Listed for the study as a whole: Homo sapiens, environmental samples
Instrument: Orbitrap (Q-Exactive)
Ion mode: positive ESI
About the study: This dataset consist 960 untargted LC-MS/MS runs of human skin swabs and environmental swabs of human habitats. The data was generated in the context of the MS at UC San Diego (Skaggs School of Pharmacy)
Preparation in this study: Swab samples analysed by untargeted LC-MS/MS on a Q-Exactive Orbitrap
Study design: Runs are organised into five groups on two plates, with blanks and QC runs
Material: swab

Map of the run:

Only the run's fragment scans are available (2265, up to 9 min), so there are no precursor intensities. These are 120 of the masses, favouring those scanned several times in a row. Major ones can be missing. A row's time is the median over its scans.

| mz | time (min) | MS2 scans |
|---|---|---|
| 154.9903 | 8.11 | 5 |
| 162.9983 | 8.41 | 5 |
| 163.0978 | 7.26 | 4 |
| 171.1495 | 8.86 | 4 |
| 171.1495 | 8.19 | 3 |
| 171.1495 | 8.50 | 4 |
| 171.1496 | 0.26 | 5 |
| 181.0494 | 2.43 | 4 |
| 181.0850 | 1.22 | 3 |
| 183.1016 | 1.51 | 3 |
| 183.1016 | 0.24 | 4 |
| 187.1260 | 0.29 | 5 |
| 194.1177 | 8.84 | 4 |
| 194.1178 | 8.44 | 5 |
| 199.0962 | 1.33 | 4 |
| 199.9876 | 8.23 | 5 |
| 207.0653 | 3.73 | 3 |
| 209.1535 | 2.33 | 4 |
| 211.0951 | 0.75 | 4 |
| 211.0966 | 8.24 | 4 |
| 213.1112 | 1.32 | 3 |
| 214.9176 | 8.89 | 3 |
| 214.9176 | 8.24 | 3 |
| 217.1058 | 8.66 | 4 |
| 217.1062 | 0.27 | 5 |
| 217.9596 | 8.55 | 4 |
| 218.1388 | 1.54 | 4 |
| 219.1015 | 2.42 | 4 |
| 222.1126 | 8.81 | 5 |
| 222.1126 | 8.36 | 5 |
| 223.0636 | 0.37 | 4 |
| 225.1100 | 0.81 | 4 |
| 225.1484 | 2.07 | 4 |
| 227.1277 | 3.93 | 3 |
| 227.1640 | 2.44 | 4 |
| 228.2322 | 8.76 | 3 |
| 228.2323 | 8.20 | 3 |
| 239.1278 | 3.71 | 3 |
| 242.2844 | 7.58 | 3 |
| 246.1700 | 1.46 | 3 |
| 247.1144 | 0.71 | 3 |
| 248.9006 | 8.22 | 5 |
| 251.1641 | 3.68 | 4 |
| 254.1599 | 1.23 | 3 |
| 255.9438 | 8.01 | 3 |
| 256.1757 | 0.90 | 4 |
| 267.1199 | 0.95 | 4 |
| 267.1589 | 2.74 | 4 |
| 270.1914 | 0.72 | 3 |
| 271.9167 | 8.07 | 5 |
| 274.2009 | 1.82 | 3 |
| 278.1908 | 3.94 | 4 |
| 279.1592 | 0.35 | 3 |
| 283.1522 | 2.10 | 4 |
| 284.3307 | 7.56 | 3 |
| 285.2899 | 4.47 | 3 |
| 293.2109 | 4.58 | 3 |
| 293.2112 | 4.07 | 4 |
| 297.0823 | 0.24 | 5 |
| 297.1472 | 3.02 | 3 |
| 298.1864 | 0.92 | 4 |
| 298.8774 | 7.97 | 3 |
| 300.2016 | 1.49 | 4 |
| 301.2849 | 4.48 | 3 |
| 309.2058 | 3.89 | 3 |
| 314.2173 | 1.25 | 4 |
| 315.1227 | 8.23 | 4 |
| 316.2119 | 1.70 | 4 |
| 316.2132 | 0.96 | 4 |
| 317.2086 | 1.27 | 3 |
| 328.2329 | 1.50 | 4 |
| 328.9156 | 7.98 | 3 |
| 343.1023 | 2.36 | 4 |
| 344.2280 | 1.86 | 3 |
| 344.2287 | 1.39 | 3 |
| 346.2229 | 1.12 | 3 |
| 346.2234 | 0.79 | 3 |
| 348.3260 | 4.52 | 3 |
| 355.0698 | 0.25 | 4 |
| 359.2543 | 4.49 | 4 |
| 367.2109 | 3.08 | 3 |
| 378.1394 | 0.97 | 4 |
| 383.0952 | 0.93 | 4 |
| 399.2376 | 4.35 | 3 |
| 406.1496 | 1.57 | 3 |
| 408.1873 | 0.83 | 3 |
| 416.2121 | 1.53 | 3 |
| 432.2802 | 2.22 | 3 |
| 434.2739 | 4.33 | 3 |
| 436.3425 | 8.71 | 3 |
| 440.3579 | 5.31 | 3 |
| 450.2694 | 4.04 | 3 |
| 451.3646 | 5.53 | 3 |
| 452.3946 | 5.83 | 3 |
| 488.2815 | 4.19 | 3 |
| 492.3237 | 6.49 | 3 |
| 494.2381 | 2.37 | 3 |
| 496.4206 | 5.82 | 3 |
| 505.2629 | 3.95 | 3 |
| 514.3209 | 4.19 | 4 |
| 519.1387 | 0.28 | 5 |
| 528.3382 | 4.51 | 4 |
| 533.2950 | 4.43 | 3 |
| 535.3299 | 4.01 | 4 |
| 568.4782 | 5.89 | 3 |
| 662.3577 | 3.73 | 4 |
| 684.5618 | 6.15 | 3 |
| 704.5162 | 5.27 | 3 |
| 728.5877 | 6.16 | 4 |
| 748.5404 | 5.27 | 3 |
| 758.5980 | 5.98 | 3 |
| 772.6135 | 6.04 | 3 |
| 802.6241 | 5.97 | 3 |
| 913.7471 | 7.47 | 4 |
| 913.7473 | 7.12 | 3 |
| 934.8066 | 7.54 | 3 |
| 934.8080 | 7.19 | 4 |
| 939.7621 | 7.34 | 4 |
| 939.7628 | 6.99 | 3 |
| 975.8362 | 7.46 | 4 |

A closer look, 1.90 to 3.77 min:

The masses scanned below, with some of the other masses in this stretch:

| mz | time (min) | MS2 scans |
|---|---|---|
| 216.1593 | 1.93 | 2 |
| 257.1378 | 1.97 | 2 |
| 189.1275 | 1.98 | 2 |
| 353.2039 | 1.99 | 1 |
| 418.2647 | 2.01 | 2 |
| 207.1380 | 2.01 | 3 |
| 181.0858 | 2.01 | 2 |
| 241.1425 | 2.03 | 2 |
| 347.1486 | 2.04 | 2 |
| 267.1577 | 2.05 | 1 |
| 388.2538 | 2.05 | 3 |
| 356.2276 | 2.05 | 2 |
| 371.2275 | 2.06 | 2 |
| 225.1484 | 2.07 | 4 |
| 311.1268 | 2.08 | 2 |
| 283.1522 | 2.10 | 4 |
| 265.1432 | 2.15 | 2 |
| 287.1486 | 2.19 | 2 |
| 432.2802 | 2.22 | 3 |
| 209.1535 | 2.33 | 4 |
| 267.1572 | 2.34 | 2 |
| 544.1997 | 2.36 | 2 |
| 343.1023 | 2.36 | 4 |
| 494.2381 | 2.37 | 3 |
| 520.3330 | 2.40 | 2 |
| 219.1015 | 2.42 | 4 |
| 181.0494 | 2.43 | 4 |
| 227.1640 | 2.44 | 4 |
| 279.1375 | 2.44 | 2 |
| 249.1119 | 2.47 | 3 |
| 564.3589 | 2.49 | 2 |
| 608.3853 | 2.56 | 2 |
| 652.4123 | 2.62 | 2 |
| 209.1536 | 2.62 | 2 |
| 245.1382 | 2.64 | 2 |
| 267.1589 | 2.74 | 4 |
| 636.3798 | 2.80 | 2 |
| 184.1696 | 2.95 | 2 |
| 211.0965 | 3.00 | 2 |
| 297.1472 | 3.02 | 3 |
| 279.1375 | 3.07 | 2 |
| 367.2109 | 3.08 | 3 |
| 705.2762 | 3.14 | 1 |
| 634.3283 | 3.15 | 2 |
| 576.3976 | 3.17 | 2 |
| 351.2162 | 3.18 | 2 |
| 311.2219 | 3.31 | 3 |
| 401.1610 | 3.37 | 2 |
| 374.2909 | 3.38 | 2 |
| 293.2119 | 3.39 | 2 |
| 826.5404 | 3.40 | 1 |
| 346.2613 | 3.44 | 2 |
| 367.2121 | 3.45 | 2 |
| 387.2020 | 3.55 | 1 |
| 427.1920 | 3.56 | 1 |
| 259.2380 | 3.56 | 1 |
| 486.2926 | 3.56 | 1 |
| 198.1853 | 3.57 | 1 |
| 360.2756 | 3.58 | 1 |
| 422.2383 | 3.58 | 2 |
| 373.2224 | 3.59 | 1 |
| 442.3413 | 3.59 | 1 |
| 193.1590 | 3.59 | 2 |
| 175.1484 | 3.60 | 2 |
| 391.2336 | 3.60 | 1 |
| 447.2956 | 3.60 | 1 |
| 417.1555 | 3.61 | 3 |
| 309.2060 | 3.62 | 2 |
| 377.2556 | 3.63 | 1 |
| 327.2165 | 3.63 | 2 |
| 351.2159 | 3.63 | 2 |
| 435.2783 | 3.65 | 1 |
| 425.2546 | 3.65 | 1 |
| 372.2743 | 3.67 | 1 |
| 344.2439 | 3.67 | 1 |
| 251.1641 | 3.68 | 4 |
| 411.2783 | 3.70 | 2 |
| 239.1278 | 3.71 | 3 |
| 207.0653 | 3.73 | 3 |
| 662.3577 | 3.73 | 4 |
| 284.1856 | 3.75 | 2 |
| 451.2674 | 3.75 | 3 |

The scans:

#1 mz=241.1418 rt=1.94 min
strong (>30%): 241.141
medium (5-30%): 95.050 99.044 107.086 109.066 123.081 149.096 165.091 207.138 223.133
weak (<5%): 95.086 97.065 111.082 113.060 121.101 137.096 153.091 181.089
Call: Neutral losses: H2O to 223.133. Fragments with one fitting formula: 123.081 C8H11O+, 121.101 C9H13+, 113.060 C6H9O2+. No confident formula. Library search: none.

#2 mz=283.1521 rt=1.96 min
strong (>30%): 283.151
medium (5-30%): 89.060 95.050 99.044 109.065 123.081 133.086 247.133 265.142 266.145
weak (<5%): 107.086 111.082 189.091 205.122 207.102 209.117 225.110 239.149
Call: Neutral losses: H2O to 265.142, 2 H2O to 247.133. Fragments with one fitting formula: 107.086 C8H11+, 99.044 C5H7O2+, 89.060 C4H9O2+. Possible markers: 89.060 (polyethylene glycol unit). No confident formula. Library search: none.

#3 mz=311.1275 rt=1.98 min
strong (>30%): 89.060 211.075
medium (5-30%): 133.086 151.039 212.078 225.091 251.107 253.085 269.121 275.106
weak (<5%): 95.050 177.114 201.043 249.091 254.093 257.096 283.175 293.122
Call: Ion formula probably C19H19O4+. The call may need more than this one scan.
Assigned peaks:
  275.106 = C19H15O2+ (loss of 2 H2O)
  257.096 = C19H13O+ (loss of 3 H2O)
  253.085 = C16H13O3+ (loss of C3H6O)
  251.107 = C17H15O2+ (loss of C2H4O2)
  249.091 = C17H13O2+ (loss of C2H6O2)
  225.091 = C15H13O2+ (loss of C4H6O2)
  211.075 = C14H11O2+
  151.039 = C8H7O3+

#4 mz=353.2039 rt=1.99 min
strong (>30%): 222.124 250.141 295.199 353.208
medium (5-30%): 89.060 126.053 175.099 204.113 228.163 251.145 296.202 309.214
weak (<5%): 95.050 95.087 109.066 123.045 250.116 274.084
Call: Neutral losses: CO2 to 309.214. Fragments with one fitting formula: 89.060 C4H9O2+. Possible markers: 89.060 (polyethylene glycol unit). No confident formula. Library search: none.

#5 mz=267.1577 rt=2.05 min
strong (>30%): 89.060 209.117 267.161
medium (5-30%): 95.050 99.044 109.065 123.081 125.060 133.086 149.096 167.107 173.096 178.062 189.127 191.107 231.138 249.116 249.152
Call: Neutral losses: 2 H2O to 231.138. Fragments with one fitting formula: 123.081 C8H11O+, 109.065 C7H9O+, 99.044 C5H7O2+, 95.050 C6H7O+, 89.060 C4H9O2+. Possible markers: 89.060 (polyethylene glycol unit). Formula candidates: C15H23O4+, score 0.27. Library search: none.

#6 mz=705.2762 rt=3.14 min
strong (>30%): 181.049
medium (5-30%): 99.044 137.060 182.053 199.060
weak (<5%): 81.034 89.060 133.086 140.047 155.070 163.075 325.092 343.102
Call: The ion is C35H45O15+. Likely class: Lignan glycosides.
Assigned peaks:
  343.102 = C15H19O9+
  199.060 = C9H11O5+
  181.049 = C9H9O4+
  137.060 = C8H9O2+
  99.044 = C5H7O2+

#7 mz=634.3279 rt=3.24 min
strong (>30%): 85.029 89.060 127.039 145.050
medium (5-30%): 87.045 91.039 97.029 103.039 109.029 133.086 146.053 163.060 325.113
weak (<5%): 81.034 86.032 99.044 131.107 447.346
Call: C26H52NO16+; most likely C26H48O16 as [M+NH4]+. No structure assigned.
Assigned peaks:
  325.113 = C12H21O10+
  163.060 = C6H11O5+
  145.050 = C6H9O4+
  131.107 = C7H15O2+
  127.039 = C6H7O3+
  109.029 = C6H5O2+
  103.039 = C4H7O3+
  99.044 = C5H7O2+
  97.029 = C5H5O2+
  91.039 = C3H7O3+
  89.060 = C4H9O2+
  87.045 = C4H7O2+
  85.029 = C4H5O2+
  81.034 = C5H5O+
Chance of each structure for C26H48O16 [M+NH4]+:
  CCCCCCCCOC1OC(COC2OC(COC3OC(CO)C(O)C(O)C3O)C(O)C(O)C2O)C(O)C(O)C1O: 0.09
  CCCCCCCCOC1OC(COC2OC(CO)C(O)C(O)C2O)C(O)C(OC2OC(CO)C(O)C(O)C2O)C1O: 0.07
  CCCCCCCCOC1OC(CO)C(OC2OC(CO)C(OC3OC(CO)C(O)C(O)C3O)C(O)C2O)C(O)C1O: 0.04
  not listed: 0.80

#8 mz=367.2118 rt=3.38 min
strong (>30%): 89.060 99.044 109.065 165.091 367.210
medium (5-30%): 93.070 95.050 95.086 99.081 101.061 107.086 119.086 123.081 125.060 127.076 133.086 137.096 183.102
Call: The ion is C20H31O6+. A better scan would help confirm this.
Assigned peaks:
  367.210 = C20H31O6+ precursor
  183.102 = C10H15O3+
  165.091 = C10H13O2+
  137.096 = C9H13O+
  127.076 = C7H11O2+
  125.060 = C7H9O2+
  123.081 = C8H11O+
  119.086 = C9H11+
  109.065 = C7H9O+
  107.086 = C8H11+
  99.081 = C6H11O+
  99.044 = C5H7O2+
  95.086 = C7H11+
  95.050 = C6H7O+
  93.070 = C7H9+
  89.060 = C4H9O2+

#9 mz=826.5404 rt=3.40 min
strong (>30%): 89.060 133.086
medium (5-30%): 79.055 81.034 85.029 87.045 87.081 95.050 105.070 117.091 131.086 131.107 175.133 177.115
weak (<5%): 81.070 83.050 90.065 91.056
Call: Fragments with one fitting formula: 131.086 C10H11+, 117.091 C6H13O2+, 105.070 C8H9+, 95.050 C6H7O+, 89.060 C4H9O2+, 87.081 C5H11O+, 87.045 C4H7O2+, 85.029 C4H5O2+, 81.034 C5H5O+, 79.055 C6H7+. Possible markers: 89.060 (polyethylene glycol unit). No confident formula. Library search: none.

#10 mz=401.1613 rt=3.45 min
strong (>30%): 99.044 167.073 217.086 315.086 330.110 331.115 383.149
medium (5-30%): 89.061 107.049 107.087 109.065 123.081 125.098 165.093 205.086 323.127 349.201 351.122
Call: The ion is C22H25O7+. A better scan would help confirm this.
Assigned peaks:
  383.149 = C22H23O6+ (loss of H2O)
  351.122 = C21H19O5+
  330.110 = C18H18O6+•
  323.127 = C20H19O4+ (loss of C2H6O3)
  315.086 = C17H15O6+ (loss of C5H10O)
  217.086 = C13H13O3+
  205.086 = C12H13O3+
  123.081 = C8H11O+
  109.065 = C7H9O+
  107.049 = C7H7O+
  99.044 = C5H7O2+

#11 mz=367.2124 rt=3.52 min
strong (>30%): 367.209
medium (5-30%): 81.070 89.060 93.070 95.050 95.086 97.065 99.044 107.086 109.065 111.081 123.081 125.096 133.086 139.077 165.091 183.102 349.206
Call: Formula candidates: C20H31O6+, score 0.87. If C20H31O6+: assigned product ions: 183.102 C10H15O3+, 165.091 C10H13O2+, 125.096 C8H13O+, 123.081 C8H11O+, 111.081 C7H11O+, 109.065 C7H9O+, 107.086 C8H11+, 99.044 C5H7O2+, 97.065 C6H9O+, 95.086 C7H11+, 95.050 C6H7O+, 93.070 C7H9+, 89.060 C4H9O2+, 81.070 C6H9+. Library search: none. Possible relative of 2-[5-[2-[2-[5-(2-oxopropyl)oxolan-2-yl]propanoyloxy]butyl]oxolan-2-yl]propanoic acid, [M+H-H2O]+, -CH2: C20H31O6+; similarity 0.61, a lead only.

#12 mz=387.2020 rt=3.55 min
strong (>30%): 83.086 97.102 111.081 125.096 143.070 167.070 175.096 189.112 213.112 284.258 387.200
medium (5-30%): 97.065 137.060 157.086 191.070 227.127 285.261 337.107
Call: Ion formula probably C19H31O8+. A better scan would help confirm this.
Assigned peaks:
  387.200 = C19H31O8+ precursor
  227.127 = C12H19O4+
  213.112 = C11H17O4+
  191.070 = C11H11O3+
  189.112 = C9H17O4+
  175.096 = C8H15O4+
  167.070 = C9H11O3+
  157.086 = C8H13O3+
  143.070 = C7H11O3+
  137.060 = C8H9O2+
  125.096 = C8H13O+
  111.081 = C7H11O+
  97.102 = C7H13+
  97.065 = C6H9O+
  83.086 = C6H11+

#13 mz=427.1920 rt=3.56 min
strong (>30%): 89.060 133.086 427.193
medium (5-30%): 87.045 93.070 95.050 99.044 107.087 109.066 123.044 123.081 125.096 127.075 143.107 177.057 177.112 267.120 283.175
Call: Ion formula probably C19H32NaO9+. Another ion of the same compound would help confirm this.
Assigned peaks:
  427.193 = C19H32NaO9+ precursor
  283.175 = C12H27O7+
  267.120 = C12H20NaO5+
  177.112 = C8H17O4+
  143.107 = C8H15O2+
  127.075 = C7H11O2+
  125.096 = C8H13O+
  123.081 = C8H11O+
  123.044 = C7H7O2+
  99.044 = C5H7O2+
  95.050 = C6H7O+
  93.070 = C7H9+
  89.060 = C4H9O2+
  87.045 = C4H7O2+

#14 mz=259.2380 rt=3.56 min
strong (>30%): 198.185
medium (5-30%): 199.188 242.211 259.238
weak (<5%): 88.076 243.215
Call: C14H31N2O2+; most likely C14H30N2O2 as [M+H]+. No structure assigned.
Assigned peaks:
  259.238 = C14H31N2O2+ precursor
  242.211 = C14H28NO2+ (loss of NH3)
  198.185 = C12H24NO+ (loss of C2H7NO)
Chance of each structure for C14H30N2O2 [M+H]+:
  N-[2-(2-hydroxyethylamino)ethyl]decanamide, CCCCCCCCCC(=O)NCCNCCO: 0.15
  not listed: 0.85

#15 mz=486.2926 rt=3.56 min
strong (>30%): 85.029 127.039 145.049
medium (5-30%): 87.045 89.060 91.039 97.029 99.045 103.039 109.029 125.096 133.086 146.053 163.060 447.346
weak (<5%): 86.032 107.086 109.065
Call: C21H44NO11+; most likely C21H40O11 as [M+NH4]+. No structure assigned.
Assigned peaks:
  163.060 = C6H11O5+
  145.049 = C6H9O4+
  127.039 = C6H7O3+
  125.096 = C8H13O+
  109.065 = C7H9O+
  109.029 = C6H5O2+
  107.086 = C8H11+
  103.039 = C4H7O3+
  99.045 = C5H7O2+
  97.029 = C5H5O2+
  91.039 = C3H7O3+
  89.060 = C4H9O2+
  87.045 = C4H7O2+
  85.029 = C4H5O2+

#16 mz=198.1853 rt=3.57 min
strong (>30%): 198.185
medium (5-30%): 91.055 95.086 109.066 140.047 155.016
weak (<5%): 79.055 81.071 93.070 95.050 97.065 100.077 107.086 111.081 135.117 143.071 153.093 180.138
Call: Ion formula probably C12H24NO+.

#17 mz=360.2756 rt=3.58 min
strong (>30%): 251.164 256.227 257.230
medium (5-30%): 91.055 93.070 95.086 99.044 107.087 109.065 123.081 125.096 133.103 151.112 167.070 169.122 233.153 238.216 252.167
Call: Fragments with one fitting formula: 109.065 C7H9O+, 99.044 C5H7O2+, 95.086 C7H11+, 93.070 C7H9+, 91.055 C7H7+. Possible markers: 91.055 (benzyl or tropylium). No confident formula. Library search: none.

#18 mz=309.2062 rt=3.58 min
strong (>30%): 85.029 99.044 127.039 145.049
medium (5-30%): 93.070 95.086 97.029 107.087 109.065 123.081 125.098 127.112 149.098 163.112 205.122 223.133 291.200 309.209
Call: Formula candidates: C18H29O4+, score 0.50. If C18H29O4+: peaks explained: 223.133 C13H19O3+, 205.122 C13H17O2+, 163.112 C11H15O+, 145.049 C6H9O4+, 127.112 C8H15O+, 127.039 C6H7O3+, 123.081 C8H11O+, 109.065 C7H9O+, 99.044 C5H7O2+, 97.029 C5H5O2+, 95.086 C7H11+, 93.070 C7H9+, 85.029 C4H5O2+. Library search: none.

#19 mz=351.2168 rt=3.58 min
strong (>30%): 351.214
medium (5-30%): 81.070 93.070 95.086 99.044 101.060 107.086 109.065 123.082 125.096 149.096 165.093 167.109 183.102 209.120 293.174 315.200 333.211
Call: Fragments with one fitting formula: 109.065 C7H9O+, 107.086 C8H11+, 101.060 C5H9O2+, 99.044 C5H7O2+, 95.086 C7H11+, 93.070 C7H9+, 81.070 C6H9+. Formula candidates: C20H31O5+, score 0.40. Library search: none.

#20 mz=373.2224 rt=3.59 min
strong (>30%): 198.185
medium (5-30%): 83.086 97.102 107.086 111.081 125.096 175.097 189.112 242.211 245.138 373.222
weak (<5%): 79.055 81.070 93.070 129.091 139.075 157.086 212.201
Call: Fragments with one fitting formula: 111.081 C7H11O+, 107.086 C8H11+, 97.102 C7H13+, 83.086 C6H11+. Formula candidates: C20H29N4O3+, score 0.11. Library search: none.

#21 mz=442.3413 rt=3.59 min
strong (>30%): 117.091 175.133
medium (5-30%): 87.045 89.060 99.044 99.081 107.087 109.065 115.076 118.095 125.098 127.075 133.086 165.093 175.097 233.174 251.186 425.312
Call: Fragments with one fitting formula: 117.091 C6H13O2+, 115.076 C6H11O2+, 109.065 C7H9O+, 99.081 C6H11O+, 99.044 C5H7O2+, 89.060 C4H9O2+, 87.045 C4H7O2+. Possible markers: 89.060 (polyethylene glycol unit). No confident formula. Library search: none.

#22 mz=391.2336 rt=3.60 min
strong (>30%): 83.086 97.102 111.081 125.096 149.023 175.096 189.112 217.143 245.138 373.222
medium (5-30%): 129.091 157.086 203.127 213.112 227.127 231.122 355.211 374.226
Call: Ion formula probably C19H35O8+.
Assigned peaks:
  373.222 = C19H33O7+ (loss of H2O)
  355.211 = C19H31O6+ (loss of 2 H2O)
  245.138 = C12H21O5+
  231.122 = C11H19O5+
  227.127 = C12H19O4+
  217.143 = C11H21O4+
  213.112 = C11H17O4+
  203.127 = C10H19O4+
  189.112 = C9H17O4+
  175.096 = C8H15O4+
  157.086 = C8H13O3+
  149.023 = C8H5O3+
  129.091 = C7H13O2+
  125.096 = C8H13O+
  111.081 = C7H11O+
  97.102 = C7H13+
  83.086 = C6H11+

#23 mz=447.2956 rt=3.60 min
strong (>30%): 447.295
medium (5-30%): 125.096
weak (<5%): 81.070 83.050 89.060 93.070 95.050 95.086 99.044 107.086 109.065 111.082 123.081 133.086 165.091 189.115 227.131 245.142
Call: Fragments with one fitting formula: 109.065 C7H9O+, 107.086 C8H11+, 99.044 C5H7O2+, 95.086 C7H11+, 95.050 C6H7O+, 93.070 C7H9+, 89.060 C4H9O2+, 83.050 C5H7O+, 81.070 C6H9+. Possible markers: 89.060 (polyethylene glycol unit). No confident formula. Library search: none.

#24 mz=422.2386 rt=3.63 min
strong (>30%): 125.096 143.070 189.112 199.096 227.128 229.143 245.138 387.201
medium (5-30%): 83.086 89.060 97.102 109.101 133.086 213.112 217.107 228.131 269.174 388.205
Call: Ion formula probably C19H36NO9+.
Assigned peaks:
  387.201 = C19H31O8+ (loss of H2O + NH3)
  269.174 = C15H25O4+
  245.138 = C12H21O5+
  229.143 = C12H21O4+
  227.128 = C12H19O4+
  217.107 = C10H17O5+
  213.112 = C11H17O4+
  199.096 = C10H15O4+
  189.112 = C9H17O4+
  143.070 = C7H11O3+
  125.096 = C8H13O+
  109.101 = C8H13+
  97.102 = C7H13+
  89.060 = C4H9O2+
  83.086 = C6H11+

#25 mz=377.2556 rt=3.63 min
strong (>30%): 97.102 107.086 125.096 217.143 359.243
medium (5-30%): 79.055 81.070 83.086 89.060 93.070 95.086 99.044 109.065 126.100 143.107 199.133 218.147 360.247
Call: Fragments with one fitting formula: 109.065 C7H9O+, 107.086 C8H11+, 99.044 C5H7O2+, 97.102 C7H13+, 95.086 C7H11+, 93.070 C7H9+, 89.060 C4H9O2+, 83.086 C6H11+, 81.070 C6H9+, 79.055 C6H7+. No confident formula. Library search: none.

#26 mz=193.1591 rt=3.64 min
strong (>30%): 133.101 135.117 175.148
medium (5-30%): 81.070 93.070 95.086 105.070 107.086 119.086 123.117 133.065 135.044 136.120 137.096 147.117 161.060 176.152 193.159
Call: C13H21O+; most likely C13H20O as [M+H]+. No structure assigned.
Assigned peaks:
  193.159 = C13H21O+ precursor
  175.148 = C13H19+ (loss of H2O)
  147.117 = C11H15+ (loss of C2H6O)
  137.096 = C9H13O+ (loss of C4H8)
  135.117 = C10H15+ (loss of C3H6O)
  123.117 = C9H15+ (loss of C4H6O)
  119.086 = C9H11+ (loss of C4H10O)
  107.086 = C8H11+ (loss of C5H10O)
  105.070 = C8H9+ (loss of C5H12O)
  95.086 = C7H11+ (loss of C6H10O)
  93.070 = C7H9+
  81.070 = C6H9+
Chance of each structure for C13H20O [M+H]+:
  Ionone, CC(=O)C=CC1C(C)=CCCC1(C)C: 0.10
  1-(3-methyl-6-prop-1-en-2-ylcyclohex-2-en-1-yl)propan-2-one, C=C(C)C1CCC(C)=CC1CC(C)=O: 0.05
  pseudoionone, CC(=O)C=CC=C(C)CCC=C(C)C: 0.04
  not listed: 0.81

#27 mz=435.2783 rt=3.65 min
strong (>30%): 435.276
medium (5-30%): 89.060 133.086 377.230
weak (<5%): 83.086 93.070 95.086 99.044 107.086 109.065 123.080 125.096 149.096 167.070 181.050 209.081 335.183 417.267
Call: Fragments with one fitting formula: 109.065 C7H9O+, 107.086 C8H11+, 99.044 C5H7O2+, 95.086 C7H11+, 93.070 C7H9+, 89.060 C4H9O2+, 83.086 C6H11+. Possible markers: 89.060 (polyethylene glycol unit). No confident formula. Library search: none.

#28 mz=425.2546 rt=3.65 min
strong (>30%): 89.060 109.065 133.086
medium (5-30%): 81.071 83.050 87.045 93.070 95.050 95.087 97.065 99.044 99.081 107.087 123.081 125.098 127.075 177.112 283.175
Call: Fragments with one fitting formula: 109.065 C7H9O+, 99.081 C6H11O+, 99.044 C5H7O2+, 97.065 C6H9O+, 95.050 C6H7O+, 93.070 C7H9+, 89.060 C4H9O2+, 87.045 C4H7O2+, 83.050 C5H7O+. Possible markers: 89.060 (polyethylene glycol unit). Formula candidates: C23H37O7+, score 0.20. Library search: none.

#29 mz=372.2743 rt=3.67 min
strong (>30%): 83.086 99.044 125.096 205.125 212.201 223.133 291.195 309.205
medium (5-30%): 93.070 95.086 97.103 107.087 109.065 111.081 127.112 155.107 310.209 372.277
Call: Ion formula probably C20H38NO5+. A better scan would help confirm this.
Assigned peaks:
  372.277 = C20H38NO5+ precursor
  309.205 = C18H29O4+
  291.195 = C18H27O3+
  212.201 = C13H26NO+
  155.107 = C9H15O2+
  127.112 = C8H15O+
  125.096 = C8H13O+
  111.081 = C7H11O+
  109.065 = C7H9O+
  99.044 = C5H7O2+
  95.086 = C7H11+
  93.070 = C7H9+
  83.086 = C6H11+

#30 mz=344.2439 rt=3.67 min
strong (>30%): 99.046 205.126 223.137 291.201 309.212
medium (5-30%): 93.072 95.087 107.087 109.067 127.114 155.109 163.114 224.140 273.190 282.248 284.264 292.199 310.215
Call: Ion formula probably C18H34NO5+. A better scan would help confirm this. Much of the strong signal is not assigned to this ion.

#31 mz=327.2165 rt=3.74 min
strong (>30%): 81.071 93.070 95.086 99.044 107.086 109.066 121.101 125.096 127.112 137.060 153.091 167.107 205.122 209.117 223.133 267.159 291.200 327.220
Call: Fragments with one fitting formula: 121.101 C9H13+, 107.086 C8H11+, 99.044 C5H7O2+, 95.086 C7H11+, 93.070 C7H9+. No confident formula. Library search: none.

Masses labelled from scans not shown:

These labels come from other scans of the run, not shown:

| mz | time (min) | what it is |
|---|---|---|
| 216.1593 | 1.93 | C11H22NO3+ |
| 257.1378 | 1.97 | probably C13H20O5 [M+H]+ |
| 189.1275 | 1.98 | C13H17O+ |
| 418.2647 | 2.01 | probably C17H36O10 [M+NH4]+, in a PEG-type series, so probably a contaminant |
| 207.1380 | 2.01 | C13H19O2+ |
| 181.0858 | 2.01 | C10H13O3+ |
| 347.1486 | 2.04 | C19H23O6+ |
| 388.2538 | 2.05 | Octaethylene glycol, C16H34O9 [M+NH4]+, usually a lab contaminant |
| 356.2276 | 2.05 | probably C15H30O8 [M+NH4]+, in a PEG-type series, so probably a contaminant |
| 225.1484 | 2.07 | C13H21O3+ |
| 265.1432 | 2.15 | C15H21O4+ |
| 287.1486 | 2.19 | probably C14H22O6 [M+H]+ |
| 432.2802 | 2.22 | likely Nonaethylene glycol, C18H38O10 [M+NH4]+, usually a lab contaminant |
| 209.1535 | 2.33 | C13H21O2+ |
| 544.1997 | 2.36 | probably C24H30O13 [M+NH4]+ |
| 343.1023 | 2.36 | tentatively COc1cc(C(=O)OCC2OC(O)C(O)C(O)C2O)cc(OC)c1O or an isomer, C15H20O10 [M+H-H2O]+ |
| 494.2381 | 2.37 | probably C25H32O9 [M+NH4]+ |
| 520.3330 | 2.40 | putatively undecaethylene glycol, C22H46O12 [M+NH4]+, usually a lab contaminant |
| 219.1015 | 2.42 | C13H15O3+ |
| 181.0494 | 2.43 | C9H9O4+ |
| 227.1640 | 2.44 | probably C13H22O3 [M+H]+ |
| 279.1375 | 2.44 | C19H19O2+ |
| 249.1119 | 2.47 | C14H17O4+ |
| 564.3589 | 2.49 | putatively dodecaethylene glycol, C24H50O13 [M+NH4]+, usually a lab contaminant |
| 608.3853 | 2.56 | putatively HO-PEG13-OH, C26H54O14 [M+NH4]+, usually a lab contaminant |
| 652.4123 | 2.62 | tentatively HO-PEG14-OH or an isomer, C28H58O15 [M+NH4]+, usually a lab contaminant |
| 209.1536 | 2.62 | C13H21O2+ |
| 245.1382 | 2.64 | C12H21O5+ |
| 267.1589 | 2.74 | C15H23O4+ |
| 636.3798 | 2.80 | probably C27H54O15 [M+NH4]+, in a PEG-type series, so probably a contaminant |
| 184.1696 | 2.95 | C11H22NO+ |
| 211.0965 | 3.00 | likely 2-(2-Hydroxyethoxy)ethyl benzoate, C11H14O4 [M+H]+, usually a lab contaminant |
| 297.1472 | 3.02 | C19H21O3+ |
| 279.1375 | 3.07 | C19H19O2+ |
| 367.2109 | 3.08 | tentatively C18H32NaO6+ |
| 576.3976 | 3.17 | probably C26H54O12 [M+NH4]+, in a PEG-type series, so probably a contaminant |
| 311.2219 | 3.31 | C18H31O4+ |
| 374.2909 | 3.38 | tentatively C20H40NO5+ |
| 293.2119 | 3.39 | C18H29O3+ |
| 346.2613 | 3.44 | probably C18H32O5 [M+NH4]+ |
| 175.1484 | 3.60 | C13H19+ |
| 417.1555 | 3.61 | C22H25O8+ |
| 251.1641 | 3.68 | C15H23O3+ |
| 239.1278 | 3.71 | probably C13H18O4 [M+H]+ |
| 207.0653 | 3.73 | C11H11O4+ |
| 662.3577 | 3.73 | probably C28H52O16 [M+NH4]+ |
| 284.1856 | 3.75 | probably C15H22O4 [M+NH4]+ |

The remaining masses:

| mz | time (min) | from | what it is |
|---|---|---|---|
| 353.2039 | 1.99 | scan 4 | unknown |
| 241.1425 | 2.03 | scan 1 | unknown |
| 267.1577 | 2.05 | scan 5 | unknown |
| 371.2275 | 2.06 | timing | probably [M+H]+ of the molecule that gives 388.2538 (Octaethylene glycol), usually a lab contaminant |
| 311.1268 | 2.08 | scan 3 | tentatively C19H19O4+ |
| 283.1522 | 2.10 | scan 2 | unknown |
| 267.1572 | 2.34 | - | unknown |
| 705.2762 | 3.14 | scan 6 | C35H45O15+ |
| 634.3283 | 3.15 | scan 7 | probably C26H48O16 [M+NH4]+ |
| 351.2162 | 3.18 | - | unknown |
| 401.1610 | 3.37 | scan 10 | probably C22H25O7+ |
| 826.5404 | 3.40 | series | probably a PEG-type polymer or detergent, in a series 44.026 Da apart in neutral mass |
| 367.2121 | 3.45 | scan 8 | probably C20H31O6+ |
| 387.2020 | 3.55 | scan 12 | tentatively C19H31O8+ |
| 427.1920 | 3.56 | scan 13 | tentatively C19H32NaO9+ |
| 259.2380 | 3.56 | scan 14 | probably C14H30N2O2 [M+H]+ |
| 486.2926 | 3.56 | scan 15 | probably C21H40O11 [M+NH4]+ |
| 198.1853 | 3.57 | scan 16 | tentatively C12H24NO+ |
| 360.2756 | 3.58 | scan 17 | unknown |
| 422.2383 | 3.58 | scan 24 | tentatively C19H36NO9+ |
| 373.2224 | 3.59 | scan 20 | unknown |
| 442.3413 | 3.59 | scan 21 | unknown |
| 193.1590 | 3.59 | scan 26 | probably C13H20O [M+H]+ |
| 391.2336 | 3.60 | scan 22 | tentatively C19H35O8+ |
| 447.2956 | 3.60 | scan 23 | unknown |
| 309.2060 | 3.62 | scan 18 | unknown |
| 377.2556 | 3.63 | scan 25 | unknown |
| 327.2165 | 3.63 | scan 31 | unknown |
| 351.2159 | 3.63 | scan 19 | unknown |
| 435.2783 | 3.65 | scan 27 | unknown |
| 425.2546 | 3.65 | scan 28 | unknown |
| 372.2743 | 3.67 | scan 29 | tentatively C20H38NO5+ |
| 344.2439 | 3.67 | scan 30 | tentatively C18H34NO5+ (the spectrum may be mixed) |
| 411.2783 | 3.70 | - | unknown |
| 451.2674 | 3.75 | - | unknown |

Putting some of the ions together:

- At 2.05 min, 2 masses probably come from one molecule, Octaethylene glycol (C16H34O9), usually a lab contaminant: 388.2538 [M+NH4]+ and 371.2275 [M+H]+.